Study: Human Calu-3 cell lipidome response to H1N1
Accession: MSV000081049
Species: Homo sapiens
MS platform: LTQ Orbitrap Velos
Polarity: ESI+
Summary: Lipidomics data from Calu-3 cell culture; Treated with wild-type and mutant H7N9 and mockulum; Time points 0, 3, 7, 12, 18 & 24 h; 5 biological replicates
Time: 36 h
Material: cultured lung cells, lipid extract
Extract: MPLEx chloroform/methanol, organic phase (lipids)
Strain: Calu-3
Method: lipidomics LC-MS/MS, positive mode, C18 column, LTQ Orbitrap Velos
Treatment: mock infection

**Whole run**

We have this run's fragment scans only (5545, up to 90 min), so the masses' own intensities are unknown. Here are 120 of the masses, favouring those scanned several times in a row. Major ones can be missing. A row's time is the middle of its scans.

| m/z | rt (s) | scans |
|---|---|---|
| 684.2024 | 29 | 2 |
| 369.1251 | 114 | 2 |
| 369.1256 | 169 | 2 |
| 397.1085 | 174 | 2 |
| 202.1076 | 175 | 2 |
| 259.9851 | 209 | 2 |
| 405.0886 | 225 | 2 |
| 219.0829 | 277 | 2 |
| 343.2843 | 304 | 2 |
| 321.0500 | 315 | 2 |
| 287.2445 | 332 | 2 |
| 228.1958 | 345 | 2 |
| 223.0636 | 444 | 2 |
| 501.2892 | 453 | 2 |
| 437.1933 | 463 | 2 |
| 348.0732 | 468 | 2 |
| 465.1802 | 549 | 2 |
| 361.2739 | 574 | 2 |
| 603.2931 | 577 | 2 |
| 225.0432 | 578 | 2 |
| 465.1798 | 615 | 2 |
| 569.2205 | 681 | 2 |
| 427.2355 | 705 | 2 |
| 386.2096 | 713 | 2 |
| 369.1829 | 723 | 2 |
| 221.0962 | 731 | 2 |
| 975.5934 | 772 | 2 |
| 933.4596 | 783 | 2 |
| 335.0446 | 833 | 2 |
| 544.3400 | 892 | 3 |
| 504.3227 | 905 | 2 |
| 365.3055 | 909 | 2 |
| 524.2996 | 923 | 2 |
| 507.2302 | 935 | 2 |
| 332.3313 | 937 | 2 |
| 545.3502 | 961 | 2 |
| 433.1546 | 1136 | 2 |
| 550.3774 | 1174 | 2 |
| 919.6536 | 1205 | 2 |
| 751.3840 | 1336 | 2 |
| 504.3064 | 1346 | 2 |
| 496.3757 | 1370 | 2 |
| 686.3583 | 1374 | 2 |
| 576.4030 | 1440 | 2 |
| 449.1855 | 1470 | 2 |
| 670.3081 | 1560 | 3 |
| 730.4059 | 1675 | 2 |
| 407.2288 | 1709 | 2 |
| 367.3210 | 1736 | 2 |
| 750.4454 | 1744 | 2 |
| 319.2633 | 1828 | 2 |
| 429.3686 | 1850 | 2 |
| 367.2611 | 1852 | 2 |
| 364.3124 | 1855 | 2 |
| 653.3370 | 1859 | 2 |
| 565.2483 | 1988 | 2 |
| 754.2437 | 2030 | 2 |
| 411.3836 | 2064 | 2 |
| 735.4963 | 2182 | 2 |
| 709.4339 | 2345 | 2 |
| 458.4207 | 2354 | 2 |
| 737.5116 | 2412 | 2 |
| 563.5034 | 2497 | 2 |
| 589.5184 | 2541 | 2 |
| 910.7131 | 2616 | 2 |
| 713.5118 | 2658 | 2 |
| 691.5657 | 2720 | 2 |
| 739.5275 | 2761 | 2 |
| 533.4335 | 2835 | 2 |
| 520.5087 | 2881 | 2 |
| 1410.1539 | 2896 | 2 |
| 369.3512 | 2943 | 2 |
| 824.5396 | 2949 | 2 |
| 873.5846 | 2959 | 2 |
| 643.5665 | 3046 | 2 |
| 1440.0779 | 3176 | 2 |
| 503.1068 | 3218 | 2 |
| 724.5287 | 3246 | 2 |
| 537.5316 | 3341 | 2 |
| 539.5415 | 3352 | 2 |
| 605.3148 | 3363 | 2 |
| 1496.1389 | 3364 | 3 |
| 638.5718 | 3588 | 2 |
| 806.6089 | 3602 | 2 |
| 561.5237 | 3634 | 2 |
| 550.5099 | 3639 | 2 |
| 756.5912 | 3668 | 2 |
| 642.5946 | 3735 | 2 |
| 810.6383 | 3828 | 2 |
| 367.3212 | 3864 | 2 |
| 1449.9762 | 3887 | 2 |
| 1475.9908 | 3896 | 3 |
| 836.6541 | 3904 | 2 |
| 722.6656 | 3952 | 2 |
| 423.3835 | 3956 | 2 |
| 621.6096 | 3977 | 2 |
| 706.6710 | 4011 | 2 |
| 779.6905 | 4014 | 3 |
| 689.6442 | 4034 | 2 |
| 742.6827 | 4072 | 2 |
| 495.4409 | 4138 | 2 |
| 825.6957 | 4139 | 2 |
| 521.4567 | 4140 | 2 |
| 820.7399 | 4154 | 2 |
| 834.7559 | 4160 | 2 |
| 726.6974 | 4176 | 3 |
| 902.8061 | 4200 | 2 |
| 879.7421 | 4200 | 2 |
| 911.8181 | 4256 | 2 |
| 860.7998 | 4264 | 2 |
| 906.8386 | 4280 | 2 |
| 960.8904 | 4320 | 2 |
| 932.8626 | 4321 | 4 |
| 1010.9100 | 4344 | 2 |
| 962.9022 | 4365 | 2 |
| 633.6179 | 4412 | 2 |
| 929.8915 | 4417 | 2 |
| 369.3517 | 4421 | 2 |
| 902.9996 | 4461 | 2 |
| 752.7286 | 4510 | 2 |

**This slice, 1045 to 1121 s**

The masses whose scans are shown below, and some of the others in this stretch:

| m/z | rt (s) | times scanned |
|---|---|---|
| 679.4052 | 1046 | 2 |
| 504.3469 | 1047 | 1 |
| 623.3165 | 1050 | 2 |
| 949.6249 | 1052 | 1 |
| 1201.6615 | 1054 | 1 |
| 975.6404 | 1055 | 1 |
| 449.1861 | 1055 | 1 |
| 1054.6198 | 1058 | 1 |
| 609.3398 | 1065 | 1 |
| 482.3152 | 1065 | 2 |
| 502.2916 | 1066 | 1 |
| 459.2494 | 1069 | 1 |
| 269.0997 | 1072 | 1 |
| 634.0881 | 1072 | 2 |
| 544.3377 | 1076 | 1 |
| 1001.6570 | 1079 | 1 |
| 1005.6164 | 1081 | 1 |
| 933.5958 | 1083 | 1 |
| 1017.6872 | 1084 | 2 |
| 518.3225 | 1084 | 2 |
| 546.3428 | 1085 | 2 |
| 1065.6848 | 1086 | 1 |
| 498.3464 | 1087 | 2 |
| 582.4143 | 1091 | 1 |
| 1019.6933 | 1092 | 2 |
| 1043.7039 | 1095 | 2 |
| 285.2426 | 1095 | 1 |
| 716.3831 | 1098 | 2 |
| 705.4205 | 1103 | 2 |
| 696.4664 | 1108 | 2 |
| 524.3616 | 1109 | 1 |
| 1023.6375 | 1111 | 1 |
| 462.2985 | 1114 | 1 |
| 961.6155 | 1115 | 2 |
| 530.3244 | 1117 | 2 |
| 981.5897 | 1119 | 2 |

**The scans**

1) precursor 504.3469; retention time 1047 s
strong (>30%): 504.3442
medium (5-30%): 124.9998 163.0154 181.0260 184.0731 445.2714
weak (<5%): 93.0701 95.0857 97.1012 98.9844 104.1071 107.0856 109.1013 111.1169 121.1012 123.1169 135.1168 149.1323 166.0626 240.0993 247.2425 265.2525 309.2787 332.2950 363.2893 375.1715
Likely the lipid LPC O-18:3 (C26H50NO6P, [M+H]+). Estimated probability 0.88.
Annotated peaks:
  95.0857 = C7H11+
  97.1012 = C7H13+
  104.1071 = C5H14NO+
  109.1013 = C8H13+
  121.1012 = C9H13+
  124.9998 = C2H6O4P+
  135.1168 = C10H15+
  163.0154 = C5H8O4P+
  181.0260 = C5H10O5P+
  184.0731 = C5H15NO4P+
  265.2525 = C18H33O+
  309.2787 = C20H37O2+
  363.2893 = C23H39O3+
  445.2714 = C23H42O6P+ loss of C3H9N
  504.3442 = C26H51NO6P+ (precursor)

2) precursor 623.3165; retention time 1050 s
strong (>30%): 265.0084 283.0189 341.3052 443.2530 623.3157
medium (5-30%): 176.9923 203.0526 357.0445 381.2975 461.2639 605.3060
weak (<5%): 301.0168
Tentatively the lipid LPI 18:0 (C27H53O12P, [M+Na]+). Estimated probability 0.53.
Annotated peaks:
  176.9923 = C3H7NaO5P+
  203.0526 = C6H12NaO6+
  265.0084 = C6H11NaO8P+
  283.0189 = C6H13NaO9P+
  341.3052 = C21H41O3+
  381.2975 = C21H42NaO4+
  443.2530 = C21H41NaO6P+
  461.2639 = C21H43NaO7P+
  605.3060 = C27H51NaO11P+ loss of H2O
  623.3157 = C27H53NaO12P+ (precursor)

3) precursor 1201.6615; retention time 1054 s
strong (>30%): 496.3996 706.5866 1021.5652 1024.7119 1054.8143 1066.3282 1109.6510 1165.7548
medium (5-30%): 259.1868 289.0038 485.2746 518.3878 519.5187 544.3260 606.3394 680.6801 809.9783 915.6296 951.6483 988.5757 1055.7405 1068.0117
Ion formula probably C54H107O24P2+. Another ion of the same compound would help confirm this.

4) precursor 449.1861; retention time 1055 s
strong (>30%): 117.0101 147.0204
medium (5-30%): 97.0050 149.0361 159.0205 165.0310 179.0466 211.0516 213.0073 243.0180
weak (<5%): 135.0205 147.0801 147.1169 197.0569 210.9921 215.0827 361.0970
Ion formula probably C20H35O7P2+. Estimated probability 0.58.
Annotated peaks:
  97.0050 = CH6O3P+
  147.0204 = C5H8O3P+
  147.1169 = C11H15+
  149.0361 = C5H10O3P+
  159.0205 = C6H8O3P+
  165.0310 = C5H10O4P+
  179.0466 = C6H12O4P+
  211.0516 = C10H12O3P+
  213.0073 = C5H11O5P2+
  215.0827 = C10H16O3P+
  243.0180 = C6H13O6P2+

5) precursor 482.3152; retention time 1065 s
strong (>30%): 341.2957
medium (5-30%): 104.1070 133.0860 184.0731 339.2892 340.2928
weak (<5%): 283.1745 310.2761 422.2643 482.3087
Neutral losses: C2H8NO4P to 341.2957. Low-mass fragments fit 133.0860 C6H13O3+, 104.1070 C5H14NO+. Often a marker: 104.1070 (choline); isomers are possible.

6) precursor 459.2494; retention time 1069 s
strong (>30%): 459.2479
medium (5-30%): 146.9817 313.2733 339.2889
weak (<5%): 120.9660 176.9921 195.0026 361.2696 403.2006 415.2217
[M+Na]+ of C21H41O7P; a weak lead is C=COP(=O)(O)OCC(O)COC(=O)CCCCCCCCCCCCCCC or something close to it. Estimated probability 0.50.
Possible structures for C21H41O7P [M+Na]+ (probability):
  C=COP(=O)(O)OCC(O)COC(=O)CCCCCCCCCCCCCCC 0.25
  CCCCCCCCCCCCCCCC(=O)OCC(O)COP1(=O)OCCO1 (in silico) 0.10
  none of these 0.65
Annotated peaks:
  146.9817 = C2H5NaO4P+
  313.2733 = C19H37O3+
  415.2217 = C19H37NaO6P+ loss of C2H4O
  459.2479 = C21H41NaO7P+ (precursor)

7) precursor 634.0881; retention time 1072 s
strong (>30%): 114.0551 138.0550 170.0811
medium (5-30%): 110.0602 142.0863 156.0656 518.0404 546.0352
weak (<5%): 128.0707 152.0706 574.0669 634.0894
Formula candidates: C23H24NO20+ 0.53. Assuming C23H24NO20+: assigned product ions: 574.0669 C21H20NO18+, 546.0352 C19H16NO18+, 518.0404 C18H16NO17+, 170.0811 C8H12NO3+, 156.0656 C7H10NO3+, 152.0706 C8H10NO2+, 142.0863 C7H12NO2+, 138.0550 C7H8NO2+, 114.0551 C5H8NO2+, 110.0602 C6H8NO+.

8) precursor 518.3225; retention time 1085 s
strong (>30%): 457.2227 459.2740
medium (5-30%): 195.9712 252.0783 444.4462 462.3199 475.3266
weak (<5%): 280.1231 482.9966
Composition C24H50NNaO7P+; not identified further. This scan alone may not settle the call.

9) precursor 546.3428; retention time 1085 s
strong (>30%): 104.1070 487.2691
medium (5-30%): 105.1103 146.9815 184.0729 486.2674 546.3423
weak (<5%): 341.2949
Formula candidates: C31H48NO7+ 0.29. Neutral losses: C3H9N to 487.2691. Low-mass fragments fit 104.1070 C5H14NO+. Often a marker: 104.1070 (choline); isomers are possible.

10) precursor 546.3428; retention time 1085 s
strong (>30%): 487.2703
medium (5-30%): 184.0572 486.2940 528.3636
Formula candidates: C31H48NO7+ 0.20. Neutral losses: C3H9N to 487.2703.

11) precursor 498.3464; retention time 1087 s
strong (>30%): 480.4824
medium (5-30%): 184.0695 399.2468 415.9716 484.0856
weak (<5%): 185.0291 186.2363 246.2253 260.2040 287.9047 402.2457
Ion formula probably C24H51NO7P+. What was isolated is the M+2 isotope of that ion.

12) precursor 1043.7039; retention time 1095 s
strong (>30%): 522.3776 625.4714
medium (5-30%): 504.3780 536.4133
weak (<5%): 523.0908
Composition C52H105N2O14P2+; not identified further. This scan alone may not settle the call. Some main peaks are unassigned, so the spectrum may be mixed.

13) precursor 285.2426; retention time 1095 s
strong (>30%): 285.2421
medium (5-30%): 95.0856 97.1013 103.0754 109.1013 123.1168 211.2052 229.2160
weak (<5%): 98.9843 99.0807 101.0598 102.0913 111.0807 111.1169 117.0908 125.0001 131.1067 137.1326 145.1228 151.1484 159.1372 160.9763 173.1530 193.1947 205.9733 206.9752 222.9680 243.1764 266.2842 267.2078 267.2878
Tentatively the lipid MG 14:0 (C17H34O4, [M+H-H2O]+). Estimated probability 0.59.
Annotated peaks:
  95.0856 = C7H11+
  97.1013 = C7H13+
  103.0754 = C5H11O2+
  109.1013 = C8H13+
  111.1169 = C8H15+
  117.0908 = C6H13O2+
  123.1168 = C9H15+
  137.1326 = C10H17+
  151.1484 = C11H19+
  193.1947 = C14H25+ loss of C3H8O3
  211.2052 = C14H27O+ loss of C3H6O2
  229.2160 = C14H29O2+ loss of C3H4O
  285.2421 = C17H33O3+ (precursor)

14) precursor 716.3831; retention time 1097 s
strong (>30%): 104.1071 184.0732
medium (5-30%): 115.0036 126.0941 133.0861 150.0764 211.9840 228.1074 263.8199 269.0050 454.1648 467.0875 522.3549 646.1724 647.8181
Low-mass fragments fit 133.0861 C6H13O3+, 104.1071 C5H14NO+. Often a marker: 133.0861 (polyethylene glycol unit), 104.1071 (choline); isomers are possible.

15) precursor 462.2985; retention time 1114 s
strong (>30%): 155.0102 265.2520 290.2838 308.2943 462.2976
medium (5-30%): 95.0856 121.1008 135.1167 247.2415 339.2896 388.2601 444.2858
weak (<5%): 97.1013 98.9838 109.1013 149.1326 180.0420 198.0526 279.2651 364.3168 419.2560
Ion formula probably C23H45NO6P+. This spectrum alone may not be enough to confirm it. Estimated probability 0.51.
Annotated peaks:
  95.0856 = C7H11+
  98.9838 = H4O4P+
  109.1013 = C8H13+
  121.1008 = C9H13+
  135.1167 = C10H15+
  155.0102 = C3H8O5P+
  180.0420 = C5H11NO4P+
  247.2415 = C18H31+
  265.2520 = C18H33O+
  290.2838 = C20H36N+
  308.2943 = C20H38NO+
  339.2896 = C21H39O3+
  388.2601 = C20H39NO4P+ loss of C3H6O2
  419.2560 = C21H40O6P+ loss of C2H5N
  444.2858 = C23H43NO5P+ loss of H2O
  462.2976 = C23H45NO6P+ (precursor)

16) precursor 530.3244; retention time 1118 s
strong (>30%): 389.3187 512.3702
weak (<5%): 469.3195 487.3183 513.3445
Composition C27H49NO7P+; not identified further. This scan alone may not settle the call. Some main peaks are unassigned, so the spectrum may be mixed.

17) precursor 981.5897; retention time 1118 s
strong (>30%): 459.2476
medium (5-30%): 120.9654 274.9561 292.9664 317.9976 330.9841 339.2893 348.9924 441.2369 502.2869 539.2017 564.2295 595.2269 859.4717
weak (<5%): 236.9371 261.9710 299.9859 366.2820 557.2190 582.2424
Tentatively the lipid LPE 18:1 (C23H46NO7P, [2M+Na]+). Another ion of the same compound would help confirm this. Estimated probability 0.53.

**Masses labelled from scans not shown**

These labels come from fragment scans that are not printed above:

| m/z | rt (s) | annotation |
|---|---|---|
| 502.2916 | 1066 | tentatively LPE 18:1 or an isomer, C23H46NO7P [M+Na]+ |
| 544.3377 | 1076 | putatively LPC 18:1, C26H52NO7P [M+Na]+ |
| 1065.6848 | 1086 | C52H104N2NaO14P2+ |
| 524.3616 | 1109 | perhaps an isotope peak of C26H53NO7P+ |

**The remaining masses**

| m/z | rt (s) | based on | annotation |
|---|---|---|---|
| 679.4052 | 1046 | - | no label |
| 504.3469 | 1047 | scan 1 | likely LPC O-18:3, C26H50NO6P [M+H]+ |
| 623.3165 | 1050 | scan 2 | tentatively LPI 18:0, C27H53O12P [M+Na]+ |
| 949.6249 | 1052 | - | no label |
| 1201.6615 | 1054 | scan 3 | tentatively C54H107O24P2+ |
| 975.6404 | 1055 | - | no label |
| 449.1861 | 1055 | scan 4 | tentatively C20H35O7P2+ |
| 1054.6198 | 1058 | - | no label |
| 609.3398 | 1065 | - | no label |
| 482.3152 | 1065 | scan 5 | no label |
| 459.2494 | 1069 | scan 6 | tentatively C=COP(=O)(O)OCC(O)COC(=O)CCCCCCCCCCCCCCC or an isomer, C21H41O7P [M+Na]+ |
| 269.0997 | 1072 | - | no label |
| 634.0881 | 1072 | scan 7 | no label |
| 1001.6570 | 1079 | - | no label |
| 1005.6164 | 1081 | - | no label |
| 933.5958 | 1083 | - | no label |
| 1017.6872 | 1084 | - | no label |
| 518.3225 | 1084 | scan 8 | probably C24H50NNaO7P+ |
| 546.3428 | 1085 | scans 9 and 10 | no label |
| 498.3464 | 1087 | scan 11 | perhaps an isotope peak of C24H51NO7P+ |
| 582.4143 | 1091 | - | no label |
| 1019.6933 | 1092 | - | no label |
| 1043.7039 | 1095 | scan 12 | probably C52H105N2O14P2+ (the spectrum may be mixed) |
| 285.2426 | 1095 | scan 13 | tentatively MG 14:0, C17H34O4 [M+H-H2O]+ |
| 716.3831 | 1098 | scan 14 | no label |
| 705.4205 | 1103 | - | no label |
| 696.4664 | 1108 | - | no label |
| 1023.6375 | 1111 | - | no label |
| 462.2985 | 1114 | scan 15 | tentatively C23H45NO6P+ |
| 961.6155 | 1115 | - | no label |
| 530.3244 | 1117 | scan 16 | probably C27H49NO7P+ (the spectrum may be mixed) |
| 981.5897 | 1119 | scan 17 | tentatively LPE 18:1, C23H46NO7P [2M+Na]+ |